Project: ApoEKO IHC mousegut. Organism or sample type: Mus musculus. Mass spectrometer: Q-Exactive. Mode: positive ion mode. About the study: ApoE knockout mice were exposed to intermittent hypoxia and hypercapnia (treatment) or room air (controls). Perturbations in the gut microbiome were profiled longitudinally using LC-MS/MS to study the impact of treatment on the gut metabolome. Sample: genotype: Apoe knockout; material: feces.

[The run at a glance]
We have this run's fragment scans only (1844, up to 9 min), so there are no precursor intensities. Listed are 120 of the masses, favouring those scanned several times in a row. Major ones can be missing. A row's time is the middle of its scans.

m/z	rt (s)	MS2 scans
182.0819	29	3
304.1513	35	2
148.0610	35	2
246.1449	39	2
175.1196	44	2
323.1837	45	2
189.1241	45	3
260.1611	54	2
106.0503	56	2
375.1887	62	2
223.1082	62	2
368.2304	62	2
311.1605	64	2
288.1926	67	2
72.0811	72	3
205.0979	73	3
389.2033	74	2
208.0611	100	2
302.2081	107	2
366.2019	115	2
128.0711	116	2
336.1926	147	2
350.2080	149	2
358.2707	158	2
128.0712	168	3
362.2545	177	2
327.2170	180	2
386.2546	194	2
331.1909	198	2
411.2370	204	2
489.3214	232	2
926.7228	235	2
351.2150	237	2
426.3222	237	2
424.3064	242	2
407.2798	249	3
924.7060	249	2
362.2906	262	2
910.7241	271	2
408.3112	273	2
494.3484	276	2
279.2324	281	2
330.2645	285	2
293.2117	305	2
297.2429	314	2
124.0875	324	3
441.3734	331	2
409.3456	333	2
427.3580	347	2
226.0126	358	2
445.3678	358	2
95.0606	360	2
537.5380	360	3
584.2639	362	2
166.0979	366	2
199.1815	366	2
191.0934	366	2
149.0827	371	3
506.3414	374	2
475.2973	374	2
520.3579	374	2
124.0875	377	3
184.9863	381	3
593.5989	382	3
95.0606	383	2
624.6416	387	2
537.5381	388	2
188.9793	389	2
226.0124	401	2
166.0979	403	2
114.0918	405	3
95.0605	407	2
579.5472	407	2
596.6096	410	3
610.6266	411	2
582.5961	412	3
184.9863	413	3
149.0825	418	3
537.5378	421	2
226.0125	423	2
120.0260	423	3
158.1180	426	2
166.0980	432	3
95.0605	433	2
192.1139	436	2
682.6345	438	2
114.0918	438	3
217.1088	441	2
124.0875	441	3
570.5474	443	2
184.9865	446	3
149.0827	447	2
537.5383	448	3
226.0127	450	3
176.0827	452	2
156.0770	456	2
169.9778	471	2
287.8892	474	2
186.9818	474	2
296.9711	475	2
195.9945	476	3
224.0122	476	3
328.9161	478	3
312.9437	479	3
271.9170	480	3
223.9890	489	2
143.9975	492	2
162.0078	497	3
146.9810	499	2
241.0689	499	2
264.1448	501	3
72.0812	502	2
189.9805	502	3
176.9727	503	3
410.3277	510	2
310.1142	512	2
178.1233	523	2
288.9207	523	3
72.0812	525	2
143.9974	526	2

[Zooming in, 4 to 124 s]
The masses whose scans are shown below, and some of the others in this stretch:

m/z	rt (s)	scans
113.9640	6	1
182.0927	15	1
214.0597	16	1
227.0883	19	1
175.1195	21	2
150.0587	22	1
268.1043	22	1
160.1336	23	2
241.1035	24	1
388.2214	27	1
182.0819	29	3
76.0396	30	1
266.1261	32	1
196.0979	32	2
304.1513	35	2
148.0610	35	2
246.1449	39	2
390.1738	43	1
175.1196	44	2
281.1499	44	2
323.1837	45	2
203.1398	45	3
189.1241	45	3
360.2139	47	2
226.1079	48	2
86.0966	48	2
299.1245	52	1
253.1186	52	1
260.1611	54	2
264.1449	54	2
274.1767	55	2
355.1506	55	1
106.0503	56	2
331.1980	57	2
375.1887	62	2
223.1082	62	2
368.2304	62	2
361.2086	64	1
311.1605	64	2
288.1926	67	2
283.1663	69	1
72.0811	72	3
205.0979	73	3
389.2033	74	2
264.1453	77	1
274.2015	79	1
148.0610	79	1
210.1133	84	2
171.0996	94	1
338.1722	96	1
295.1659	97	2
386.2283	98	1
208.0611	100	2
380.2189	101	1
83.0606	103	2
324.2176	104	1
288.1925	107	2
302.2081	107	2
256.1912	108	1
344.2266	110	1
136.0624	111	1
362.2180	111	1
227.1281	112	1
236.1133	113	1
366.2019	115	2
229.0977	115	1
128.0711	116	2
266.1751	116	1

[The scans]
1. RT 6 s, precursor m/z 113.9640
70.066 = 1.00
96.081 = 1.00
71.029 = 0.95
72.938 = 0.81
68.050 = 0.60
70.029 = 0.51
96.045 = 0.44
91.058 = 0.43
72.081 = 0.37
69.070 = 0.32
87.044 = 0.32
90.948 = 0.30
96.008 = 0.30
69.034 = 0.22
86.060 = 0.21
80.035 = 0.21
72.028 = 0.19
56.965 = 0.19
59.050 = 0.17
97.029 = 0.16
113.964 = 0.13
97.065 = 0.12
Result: Formula: undetermined. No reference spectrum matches.

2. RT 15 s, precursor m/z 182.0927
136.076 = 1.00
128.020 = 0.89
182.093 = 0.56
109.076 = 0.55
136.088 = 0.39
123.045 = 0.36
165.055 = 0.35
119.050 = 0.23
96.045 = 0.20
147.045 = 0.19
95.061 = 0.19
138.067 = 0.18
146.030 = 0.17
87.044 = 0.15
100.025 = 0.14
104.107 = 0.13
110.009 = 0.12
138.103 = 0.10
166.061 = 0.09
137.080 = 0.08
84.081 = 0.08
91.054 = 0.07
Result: Ion C8H12N3O2+, likely [M+H]+ of C8H11N3O2; structure open.

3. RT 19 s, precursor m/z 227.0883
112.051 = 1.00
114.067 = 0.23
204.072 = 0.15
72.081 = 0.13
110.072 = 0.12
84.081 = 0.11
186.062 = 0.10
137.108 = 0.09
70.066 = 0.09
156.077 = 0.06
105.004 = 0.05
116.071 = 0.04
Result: By mass alone: 156.077 C6H10N3O2+, 114.067 C4H8N3O+, 112.051 C4H6N3O+. Formula: undetermined. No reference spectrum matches.

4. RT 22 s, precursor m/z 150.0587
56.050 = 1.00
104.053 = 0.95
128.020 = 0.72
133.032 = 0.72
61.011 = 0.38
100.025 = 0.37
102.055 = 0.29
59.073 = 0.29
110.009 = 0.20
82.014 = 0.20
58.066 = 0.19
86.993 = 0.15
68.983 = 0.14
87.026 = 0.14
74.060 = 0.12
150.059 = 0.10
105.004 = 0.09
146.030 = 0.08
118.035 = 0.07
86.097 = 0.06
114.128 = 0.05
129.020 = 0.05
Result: [M+H]+ of C5H11NO2S, probably Methionine, CSCCC(N)C(=O)O. Class: Carboxylic acids and derivatives.
Fragment ions:
- 56.050 C3H6N+ loss of C2H6O2S
- 58.066 C3H8N+ loss of C2H4O2S
- 61.011 C2H5S+ loss of C3H7NO2
- 74.060 C3H8NO+ loss of C2H4OS
- 86.097 C5H12N+ loss of O2S
- 87.026 C4H7S+ loss of CH5NO2
- 102.055 C4H8NO2+ loss of CH4S
- 104.053 C4H10NS+ loss of CH2O2
- 133.032 C5H9O2S+ loss of NH3
- 150.059 C5H12NO2S+ (precursor)
Ranked candidates for C5H11NO2S [M+H]+:
- Methionine, CSCCC(N)C(=O)O (0.75)
- something else (0.25)

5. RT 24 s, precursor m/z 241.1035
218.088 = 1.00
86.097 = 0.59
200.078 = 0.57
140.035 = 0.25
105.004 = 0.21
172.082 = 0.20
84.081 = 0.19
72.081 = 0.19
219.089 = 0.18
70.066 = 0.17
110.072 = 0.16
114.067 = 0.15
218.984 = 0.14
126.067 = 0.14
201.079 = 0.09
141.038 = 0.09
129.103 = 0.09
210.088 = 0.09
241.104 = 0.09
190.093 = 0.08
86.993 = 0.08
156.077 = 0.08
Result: By mass alone: 156.077 C6H10N3O2+, 126.067 C5H8N3O+, 114.067 C4H8N3O+, 110.072 C5H8N3+. Formula: undetermined. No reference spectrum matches.

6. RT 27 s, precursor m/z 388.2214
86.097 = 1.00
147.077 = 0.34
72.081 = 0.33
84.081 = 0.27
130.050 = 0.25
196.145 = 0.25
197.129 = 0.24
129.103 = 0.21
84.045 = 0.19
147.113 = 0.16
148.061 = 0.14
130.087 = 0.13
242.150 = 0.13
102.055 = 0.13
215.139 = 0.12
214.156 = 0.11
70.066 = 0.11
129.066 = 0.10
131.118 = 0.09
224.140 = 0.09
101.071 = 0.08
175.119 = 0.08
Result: [M+H]+ of C16H29N5O6; a weak lead is Gln-Leu-Gln, CC(C)CC(NC(=O)C(N)CCC(N)=O)C(=O)NC(CCC(N)=O)C(=O)O or something close to it. Class: Polypeptides.
Fragment ions:
- 70.066 C4H8N+
- 72.081 C4H10N+
- 84.045 C4H6NO+
- 84.081 C5H10N+
- 86.097 C5H12N+
- 101.071 C4H9N2O+
- 102.055 C4H8NO2+
- 129.066 C5H9N2O2+
- 129.103 C6H13N2O+
- 130.050 C5H8NO3+
- 130.087 C6H12NO2+
- 131.118 C6H15N2O+
- 147.077 C5H11N2O3+
- 147.113 C6H15N2O2+
- 148.061 C5H10NO4+
- 175.119 C6H15N4O2+
- 196.145 C10H18N3O+
- 197.129 C10H17N2O2+
- 214.156 C10H20N3O2+
- 215.139 C10H19N2O3+
- 224.140 C11H18N3O2+
- 242.150 C11H20N3O3+
Ranked candidates for C16H29N5O6 [M+H]+:
- Gln-Leu-Gln, CC(C)CC(NC(=O)C(N)CCC(N)=O)C(=O)NC(CCC(N)=O)C(=O)O (0.15)
- something else (0.85)

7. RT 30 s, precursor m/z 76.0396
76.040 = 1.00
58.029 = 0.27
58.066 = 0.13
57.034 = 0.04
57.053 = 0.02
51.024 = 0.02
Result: Tentatively Glycine, NCC(=O)O (C2H5NO2, [M+H]+). A better scan would help confirm this.
Fragment ions:
- 58.029 C2H4NO+ loss of H2O
- 76.040 C2H6NO2+ (precursor)
Ranked candidates for C2H5NO2 [M+H]+:
- Glycine, NCC(=O)O (0.69)
- 2-hydroxyacetamide, NC(=O)CO (0.06)
- Acetohydroxamic acid, CC(=O)NO (0.05)
- something else (0.20)

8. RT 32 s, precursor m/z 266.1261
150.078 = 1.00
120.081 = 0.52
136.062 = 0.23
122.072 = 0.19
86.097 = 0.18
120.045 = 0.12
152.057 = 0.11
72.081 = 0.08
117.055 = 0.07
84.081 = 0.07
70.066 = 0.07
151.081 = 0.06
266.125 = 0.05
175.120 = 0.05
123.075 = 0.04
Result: Tentative composition C11H16N5O3+.
Fragment ions:
- 70.066 C4H8N+
- 72.081 C4H10N+
- 84.081 C5H10N+
- 86.097 C5H12N+
- 117.055 C5H9O3+
- 120.045 C7H6NO+
- 120.081 C8H10N+
- 122.072 C6H8N3+
- 136.062 C5H6N5+
- 150.078 C6H8N5+
- 152.057 C5H6N5O+
- 266.125 C11H16N5O3+ (precursor)

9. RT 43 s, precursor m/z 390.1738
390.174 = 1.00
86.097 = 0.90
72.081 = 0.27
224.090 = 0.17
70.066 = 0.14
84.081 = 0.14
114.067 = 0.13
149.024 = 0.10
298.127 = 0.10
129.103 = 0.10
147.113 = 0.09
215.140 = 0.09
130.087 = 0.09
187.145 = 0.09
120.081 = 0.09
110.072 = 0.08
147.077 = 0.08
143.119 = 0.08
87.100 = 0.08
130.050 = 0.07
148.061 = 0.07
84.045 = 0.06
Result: By mass alone: 148.061 C5H10NO4+, 147.113 C6H15N2O2+, 147.077 C5H11N2O3+, 143.119 C7H15N2O+, 130.087 C6H12NO2+, 130.050 C5H8NO3+, 129.103 C6H13N2O+, 120.081 C8H10N+, 114.067 C4H8N3O+, 110.072 C5H8N3+, 86.097 C5H12N+, 84.081 C5H10N+, 84.045 C4H6NO+, 72.081 C4H10N+, 70.066 C4H8N+. Formula candidates: C13H24N7O7+ 0.10. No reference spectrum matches.

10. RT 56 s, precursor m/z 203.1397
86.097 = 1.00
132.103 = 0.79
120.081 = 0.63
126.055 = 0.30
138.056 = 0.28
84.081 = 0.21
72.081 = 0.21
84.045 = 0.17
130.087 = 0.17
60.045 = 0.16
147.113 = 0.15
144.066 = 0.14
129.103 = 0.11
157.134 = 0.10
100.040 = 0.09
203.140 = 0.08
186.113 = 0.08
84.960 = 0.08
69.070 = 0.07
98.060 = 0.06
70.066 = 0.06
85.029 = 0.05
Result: Ion C9H19N2O3+, likely [M+H]+ of C9H18N2O3; structure open. Class: Carboxylic acids and derivatives.
Fragment ions:
- 60.045 C2H6NO+
- 69.070 C5H9+
- 70.066 C4H8N+
- 72.081 C4H10N+
- 84.045 C4H6NO+
- 84.081 C5H10N+
- 85.029 C4H5O2+
- 86.097 C5H12N+
- 98.060 C5H8NO+
- 100.040 C4H6NO2+
- 120.081 C8H10N+
- 126.055 C6H8NO2+
- 129.103 C6H13N2O+ loss of C3H6O2
- 130.087 C6H12NO2+ loss of C3H7NO
- 132.103 C6H14NO2+ loss of C3H5NO
- 144.066 C6H10NO3+ loss of C3H9N
- 147.113 C6H15N2O2+ loss of C3H4O
- 157.134 C8H17N2O+ loss of CH2O2
- 186.113 C9H16NO3+ loss of NH3
- 203.140 C9H19N2O3+ (precursor)
Ranked candidates for C9H18N2O3 [M+H]+:
- 2-(3-aminopropanoylamino)-3-methylpentanoic acid, CCC(C)C(NC(=O)CCN)C(=O)O (0.10)
- something else (0.90)

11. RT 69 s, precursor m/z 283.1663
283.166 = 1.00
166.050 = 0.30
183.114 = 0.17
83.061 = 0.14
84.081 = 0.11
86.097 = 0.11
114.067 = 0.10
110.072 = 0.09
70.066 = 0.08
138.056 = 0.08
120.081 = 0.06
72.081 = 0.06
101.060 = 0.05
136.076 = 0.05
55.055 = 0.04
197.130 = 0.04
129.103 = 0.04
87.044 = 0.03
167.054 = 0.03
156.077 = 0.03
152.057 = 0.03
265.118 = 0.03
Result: Tentative composition C14H23N2O4+.
Fragment ions:
- 55.055 C4H7+
- 70.066 C4H8N+
- 72.081 C4H10N+
- 83.061 C4H7N2+
- 84.081 C5H10N+
- 86.097 C5H12N+
- 87.044 C4H7O2+
- 101.060 C5H9O2+
- 120.081 C8H10N+
- 129.103 C6H13N2O+
- 136.076 C8H10NO+
- 138.056 C7H8NO2+
- 166.050 C8H8NO3+
- 183.114 C9H15N2O2+
- 197.130 C10H17N2O2+ loss of C4H6O2
- 283.166 C14H23N2O4+ (precursor)

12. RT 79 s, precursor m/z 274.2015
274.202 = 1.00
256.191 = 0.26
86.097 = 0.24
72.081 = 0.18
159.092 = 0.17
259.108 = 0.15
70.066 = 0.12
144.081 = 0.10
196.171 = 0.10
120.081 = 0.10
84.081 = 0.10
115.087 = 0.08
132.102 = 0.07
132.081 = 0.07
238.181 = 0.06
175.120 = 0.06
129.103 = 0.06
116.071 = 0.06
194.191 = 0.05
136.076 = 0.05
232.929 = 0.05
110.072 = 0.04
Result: Ion C14H28NO4+, likely [M+H]+ of C14H27NO4; structure open.
Fragment ions:
- 70.066 C4H8N+
- 72.081 C4H10N+
- 84.081 C5H10N+
- 86.097 C5H12N+
- 116.071 C5H10NO2+
- 120.081 C8H10N+
- 132.081 C9H10N+
- 132.102 C6H14NO2+
- 136.076 C8H10NO+
- 144.081 C10H10N+
- 194.191 C13H24N+ loss of CH4O4
- 196.171 C12H22NO+ loss of C2H6O3
- 238.181 C14H24NO2+ loss of 2 H2O
- 256.191 C14H26NO3+ loss of H2O
- 274.202 C14H28NO4+ (precursor)
Ranked candidates for C14H27NO4 [M+H]+:
- CC1NC(CCCCCC(O)CC(=O)O)CCC1O (in silico) (0.09)
- 2-(nonylamino)pentanedioic acid, CCCCCCCCCNC(CCC(=O)O)C(=O)O (0.04)
- something else (0.87)

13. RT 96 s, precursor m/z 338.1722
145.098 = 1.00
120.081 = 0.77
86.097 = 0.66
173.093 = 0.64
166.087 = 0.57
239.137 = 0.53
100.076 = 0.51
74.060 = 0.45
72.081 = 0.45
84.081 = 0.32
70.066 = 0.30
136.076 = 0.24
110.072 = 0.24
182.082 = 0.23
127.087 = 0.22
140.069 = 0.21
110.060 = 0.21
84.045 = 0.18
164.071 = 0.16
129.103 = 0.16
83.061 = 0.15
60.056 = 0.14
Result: [M+H]+ of C16H23N3O5; a weak lead is Ala-Thr-Phe, CC(N)C(=O)NC(C(=O)NC(Cc1ccccc1)C(=O)O)C(C)O or something close to it.
Fragment ions:
- 70.066 C4H8N+
- 72.081 C4H10N+
- 74.060 C3H8NO+
- 83.061 C4H7N2+
- 84.045 C4H6NO+
- 84.081 C5H10N+
- 86.097 C5H12N+
- 100.076 C5H10NO+
- 110.060 C6H8NO+
- 110.072 C5H8N3+
- 120.081 C8H10N+
- 127.087 C6H11N2O+
- 129.103 C6H13N2O+
- 136.076 C8H10NO+
- 145.098 C6H13N2O2+
- 164.071 C9H10NO2+
- 166.087 C9H12NO2+
- 173.093 C7H13N2O3+
- 182.082 C9H12NO3+
Ranked candidates for C16H23N3O5 [M+H]+:
- Ala-Thr-Phe, CC(N)C(=O)NC(C(=O)NC(Cc1ccccc1)C(=O)O)C(C)O (0.40)
- Thr-Ala-Phe, CC(NC(=O)C(N)C(C)O)C(=O)NC(Cc1ccccc1)C(=O)O (0.13)
- something else (0.47)

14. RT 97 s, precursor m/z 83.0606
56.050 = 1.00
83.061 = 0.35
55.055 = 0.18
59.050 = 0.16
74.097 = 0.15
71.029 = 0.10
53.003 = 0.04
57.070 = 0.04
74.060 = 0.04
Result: Ion C4H7N2+, likely [M+H]+ of C4H6N2; structure open.
Fragment ions:
- 56.050 C3H6N+ loss of HCN
- 83.061 C4H7N2+ (precursor)
Ranked candidates for C4H6N2 [M+H]+:
- Fomepizole, Cc1cn[nH]c1 (0.31)
- 4-methylimidazole, Cc1cnc[nH]1 (0.06)
- something else (0.63)

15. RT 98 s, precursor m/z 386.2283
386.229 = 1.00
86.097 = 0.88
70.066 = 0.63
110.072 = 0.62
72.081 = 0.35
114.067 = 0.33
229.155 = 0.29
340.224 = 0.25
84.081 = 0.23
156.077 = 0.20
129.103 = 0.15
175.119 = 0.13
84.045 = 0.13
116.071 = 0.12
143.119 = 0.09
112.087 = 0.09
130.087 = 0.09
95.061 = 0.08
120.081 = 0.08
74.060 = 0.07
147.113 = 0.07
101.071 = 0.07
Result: Ion C18H32N3O6+, likely [M+H]+ of C18H31N3O6; structure open.
Fragment ions:
- 70.066 C4H8N+
- 72.081 C4H10N+
- 74.060 C3H8NO+
- 84.045 C4H6NO+
- 84.081 C5H10N+
- 86.097 C5H12N+
- 95.061 C5H7N2+
- 101.071 C4H9N2O+
- 110.072 C5H8N3+
- 112.087 C5H10N3+
- 114.067 C4H8N3O+
- 116.071 C5H10NO2+
- 120.081 C8H10N+
- 129.103 C6H13N2O+
- 130.087 C6H12NO2+
- 143.119 C7H15N2O+
- 147.113 C6H15N2O2+
- 156.077 C6H10N3O2+
- 229.155 C11H21N2O3+
- 340.224 C17H30N3O4+ loss of CH2O2
- 386.229 C18H32N3O6+ (precursor)

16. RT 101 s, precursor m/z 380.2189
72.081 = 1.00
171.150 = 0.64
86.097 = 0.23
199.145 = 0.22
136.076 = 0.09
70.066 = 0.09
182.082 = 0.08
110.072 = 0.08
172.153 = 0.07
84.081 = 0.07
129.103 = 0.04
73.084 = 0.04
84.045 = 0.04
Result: [M+H]+ of C19H29N3O5; probably Val-Val-Tyr, CC(C)C(N)C(=O)NC(C(=O)NC(Cc1ccc(O)cc1)C(=O)O)C(C)C or a near isomer. Class: Polypeptides.
Fragment ions:
- 70.066 C4H8N+
- 72.081 C4H10N+
- 84.045 C4H6NO+
- 84.081 C5H10N+
- 86.097 C5H12N+
- 110.072 C5H8N3+
- 129.103 C6H13N2O+
- 136.076 C8H10NO+
- 171.150 C9H19N2O+
- 182.082 C9H12NO3+
- 199.145 C10H19N2O2+

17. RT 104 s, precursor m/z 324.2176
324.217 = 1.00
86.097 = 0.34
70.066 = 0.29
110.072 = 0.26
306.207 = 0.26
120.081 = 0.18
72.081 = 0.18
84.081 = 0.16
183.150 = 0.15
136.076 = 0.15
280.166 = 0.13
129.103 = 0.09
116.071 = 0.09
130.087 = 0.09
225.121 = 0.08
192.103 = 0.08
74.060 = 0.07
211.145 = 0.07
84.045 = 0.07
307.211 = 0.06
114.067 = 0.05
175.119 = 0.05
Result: Ion C18H30NO4+, likely [M+H]+ of C18H29NO4; structure open.
Fragment ions:
- 70.066 C4H8N+
- 72.081 C4H10N+
- 74.060 C3H8NO+
- 84.045 C4H6NO+
- 84.081 C5H10N+
- 86.097 C5H12N+
- 116.071 C5H10NO2+
- 120.081 C8H10N+
- 130.087 C6H12NO2+
- 136.076 C8H10NO+
- 192.103 C11H14NO2+
- 306.207 C18H28NO3+ loss of H2O
- 324.217 C18H30NO4+ (precursor)

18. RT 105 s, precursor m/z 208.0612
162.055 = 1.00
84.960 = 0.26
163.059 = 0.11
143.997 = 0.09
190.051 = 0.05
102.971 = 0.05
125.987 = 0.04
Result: Ion C10H10NO4+, likely [M+H]+ of C10H9NO4; structure open.
Fragment ions:
- 162.055 C9H8NO2+ loss of CH2O2
- 190.051 C10H8NO3+ loss of H2O

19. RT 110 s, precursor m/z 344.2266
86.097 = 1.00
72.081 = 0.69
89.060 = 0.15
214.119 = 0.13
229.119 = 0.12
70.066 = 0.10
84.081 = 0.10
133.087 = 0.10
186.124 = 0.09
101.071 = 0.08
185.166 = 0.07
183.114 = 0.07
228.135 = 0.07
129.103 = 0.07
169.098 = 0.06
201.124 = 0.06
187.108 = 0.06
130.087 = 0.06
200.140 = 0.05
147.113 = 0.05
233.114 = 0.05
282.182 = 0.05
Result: By mass alone: 133.087 C6H13O3+, 130.087 C6H12NO2+, 129.103 C6H13N2O+, 101.071 C4H9N2O+, 89.060 C4H9O2+, 86.097 C5H12N+, 84.081 C5H10N+, 72.081 C4H10N+, 70.066 C4H8N+. Formula: undetermined. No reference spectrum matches.

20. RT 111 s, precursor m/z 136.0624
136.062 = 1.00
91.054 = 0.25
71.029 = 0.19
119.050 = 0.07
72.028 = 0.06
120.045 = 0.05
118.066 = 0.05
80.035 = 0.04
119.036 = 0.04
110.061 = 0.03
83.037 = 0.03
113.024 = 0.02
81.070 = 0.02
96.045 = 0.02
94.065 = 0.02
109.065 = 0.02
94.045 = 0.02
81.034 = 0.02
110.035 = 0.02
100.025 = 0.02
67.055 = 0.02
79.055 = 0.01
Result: Tentative composition C5H6N5+.

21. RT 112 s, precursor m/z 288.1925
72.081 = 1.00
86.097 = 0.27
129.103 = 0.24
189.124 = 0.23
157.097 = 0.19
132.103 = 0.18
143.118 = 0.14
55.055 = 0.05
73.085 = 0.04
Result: Ion C13H26N3O4+, likely [M+H]+ of C13H25N3O4; structure open. Class: Polypeptides.
Fragment ions:
- 55.055 C4H7+
- 72.081 C4H10N+
- 86.097 C5H12N+
- 129.103 C6H13N2O+
- 132.103 C6H14NO2+
- 143.118 C7H15N2O+
- 157.097 C7H13N2O2+
- 189.124 C8H17N2O3+ loss of C5H9NO
Ranked candidates for C13H25N3O4 [M+H]+:
- Val-Gly-Ile, CCC(C)C(NC(=O)CNC(=O)C(N)C(C)C)C(=O)O (0.36)
- Val-Gly-Leu, CC(C)CC(NC(=O)CNC(=O)C(N)C(C)C)C(=O)O (0.09)
- something else (0.55)

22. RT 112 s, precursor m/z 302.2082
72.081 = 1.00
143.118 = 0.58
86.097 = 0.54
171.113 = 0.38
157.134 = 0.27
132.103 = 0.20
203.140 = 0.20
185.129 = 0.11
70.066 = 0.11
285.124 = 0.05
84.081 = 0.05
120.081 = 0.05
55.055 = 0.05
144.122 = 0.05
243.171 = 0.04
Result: Ion C14H28N3O4+, likely [M+H]+ of C14H27N3O4; structure open.
Fragment ions:
- 55.055 C4H7+
- 70.066 C4H8N+
- 72.081 C4H10N+
- 84.081 C5H10N+
- 86.097 C5H12N+
- 120.081 C8H10N+
- 132.103 C6H14NO2+
- 143.118 C7H15N2O+
- 157.134 C8H17N2O+
- 171.113 C8H15N2O2+
- 185.129 C9H17N2O2+
- 203.140 C9H19N2O3+ loss of C5H9NO
- 243.171 C12H23N2O3+ loss of C2H5NO
Ranked candidates for C14H27N3O4 [M+H]+:
- Ala-Val-Ile, CCC(C)C(NC(=O)C(NC(=O)C(C)N)C(C)C)C(=O)O (0.17)
- Ala-Val-Leu, CC(C)CC(NC(=O)C(NC(=O)C(C)N)C(C)C)C(=O)O (0.12)
- something else (0.71)

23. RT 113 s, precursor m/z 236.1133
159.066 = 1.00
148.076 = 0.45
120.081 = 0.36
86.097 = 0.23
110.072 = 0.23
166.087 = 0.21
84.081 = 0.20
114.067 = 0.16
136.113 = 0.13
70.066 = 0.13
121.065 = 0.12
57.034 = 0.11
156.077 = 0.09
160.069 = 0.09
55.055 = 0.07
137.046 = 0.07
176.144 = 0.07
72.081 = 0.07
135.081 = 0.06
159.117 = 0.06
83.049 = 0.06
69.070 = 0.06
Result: Tentative composition C9H18NO6+.
Fragment ions:
- 55.055 C4H7+
- 57.034 C3H5O+
- 69.070 C5H9+
- 83.049 C5H7O+
- 121.065 C8H9O+
- 159.066 C7H11O4+ loss of C2H7NO2

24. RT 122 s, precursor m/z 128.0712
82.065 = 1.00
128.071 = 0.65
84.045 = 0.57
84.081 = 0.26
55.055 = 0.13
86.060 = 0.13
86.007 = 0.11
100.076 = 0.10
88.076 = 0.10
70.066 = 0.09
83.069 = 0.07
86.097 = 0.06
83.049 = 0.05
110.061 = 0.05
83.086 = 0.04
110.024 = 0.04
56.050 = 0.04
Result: The ion is C6H10NO2+.
Fragment ions:
- 55.055 C4H7+ loss of C2H3NO2
- 56.050 C3H6N+ loss of C3H4O2
- 70.066 C4H8N+ loss of C2H2O2
- 82.065 C5H8N+ loss of CH2O2
- 83.049 C5H7O+ loss of CH3NO
- 84.045 C4H6NO+ loss of C2H4O
- 84.081 C5H10N+ loss of CO2
- 86.060 C4H8NO+ loss of C2H2O
- 100.076 C5H10NO+ loss of CO
- 110.061 C6H8NO+ loss of H2O
- 128.071 C6H10NO2+ (precursor)

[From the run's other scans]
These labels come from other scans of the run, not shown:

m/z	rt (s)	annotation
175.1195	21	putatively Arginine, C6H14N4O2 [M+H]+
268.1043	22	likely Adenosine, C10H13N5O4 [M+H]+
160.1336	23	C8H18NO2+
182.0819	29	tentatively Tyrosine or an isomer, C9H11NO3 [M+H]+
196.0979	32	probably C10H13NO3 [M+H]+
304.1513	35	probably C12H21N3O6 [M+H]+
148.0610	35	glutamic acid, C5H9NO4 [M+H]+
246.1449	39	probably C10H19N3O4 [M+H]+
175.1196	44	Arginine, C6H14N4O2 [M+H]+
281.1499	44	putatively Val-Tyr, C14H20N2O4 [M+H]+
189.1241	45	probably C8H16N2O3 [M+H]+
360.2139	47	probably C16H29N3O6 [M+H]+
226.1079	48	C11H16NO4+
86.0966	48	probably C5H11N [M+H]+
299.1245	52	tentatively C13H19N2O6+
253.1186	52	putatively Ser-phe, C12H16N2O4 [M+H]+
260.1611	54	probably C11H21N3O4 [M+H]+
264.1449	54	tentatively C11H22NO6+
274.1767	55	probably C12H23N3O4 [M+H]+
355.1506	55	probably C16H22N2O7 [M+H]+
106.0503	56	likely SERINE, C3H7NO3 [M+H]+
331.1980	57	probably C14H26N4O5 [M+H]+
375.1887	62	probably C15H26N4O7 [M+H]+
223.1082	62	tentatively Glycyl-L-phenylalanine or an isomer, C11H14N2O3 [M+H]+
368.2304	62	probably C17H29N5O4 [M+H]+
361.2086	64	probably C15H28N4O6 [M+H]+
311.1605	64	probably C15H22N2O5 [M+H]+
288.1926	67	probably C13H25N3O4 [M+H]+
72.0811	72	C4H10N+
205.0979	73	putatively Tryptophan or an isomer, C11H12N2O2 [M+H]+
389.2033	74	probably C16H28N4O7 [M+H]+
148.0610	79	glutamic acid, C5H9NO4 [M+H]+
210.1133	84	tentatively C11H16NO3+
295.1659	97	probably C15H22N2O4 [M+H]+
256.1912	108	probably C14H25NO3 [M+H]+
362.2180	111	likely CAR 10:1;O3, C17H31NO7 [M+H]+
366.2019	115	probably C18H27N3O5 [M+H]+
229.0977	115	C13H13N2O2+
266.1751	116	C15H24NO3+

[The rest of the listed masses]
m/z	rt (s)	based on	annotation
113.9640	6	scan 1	unassigned
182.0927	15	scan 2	probably C8H11N3O2 [M+H]+
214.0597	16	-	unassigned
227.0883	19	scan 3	unassigned
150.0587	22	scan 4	likely Methionine, C5H11NO2S [M+H]+
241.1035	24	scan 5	unassigned
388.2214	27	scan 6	tentatively Gln-Leu-Gln or an isomer, C16H29N5O6 [M+H]+
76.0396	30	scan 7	tentatively Glycine, C2H5NO2 [M+H]+
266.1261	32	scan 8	tentatively C11H16N5O3+
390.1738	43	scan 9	unassigned
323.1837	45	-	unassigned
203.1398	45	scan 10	probably C9H18N2O3 [M+H]+
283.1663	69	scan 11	tentatively C14H23N2O4+
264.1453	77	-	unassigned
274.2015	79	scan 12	probably C14H27NO4 [M+H]+
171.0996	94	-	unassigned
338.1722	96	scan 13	tentatively Ala-Thr-Phe or an isomer, C16H23N3O5 [M+H]+
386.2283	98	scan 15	probably C18H31N3O6 [M+H]+
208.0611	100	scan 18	probably C10H9NO4 [M+H]+
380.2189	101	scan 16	likely Val-Val-Tyr or an isomer, C19H29N3O5 [M+H]+
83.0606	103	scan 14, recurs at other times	probably C4H6N2 [M+H]+ (perhaps background, or a peak's tail)
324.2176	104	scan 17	probably C18H29NO4 [M+H]+
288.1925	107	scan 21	probably C13H25N3O4 [M+H]+
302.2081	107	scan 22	probably C14H27N3O4 [M+H]+
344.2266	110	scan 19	unassigned
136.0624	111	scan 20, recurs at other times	tentatively C5H6N5+ (perhaps background, or a peak's tail)
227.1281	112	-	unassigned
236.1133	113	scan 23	tentatively C9H18NO6+
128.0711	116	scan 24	C6H10NO2+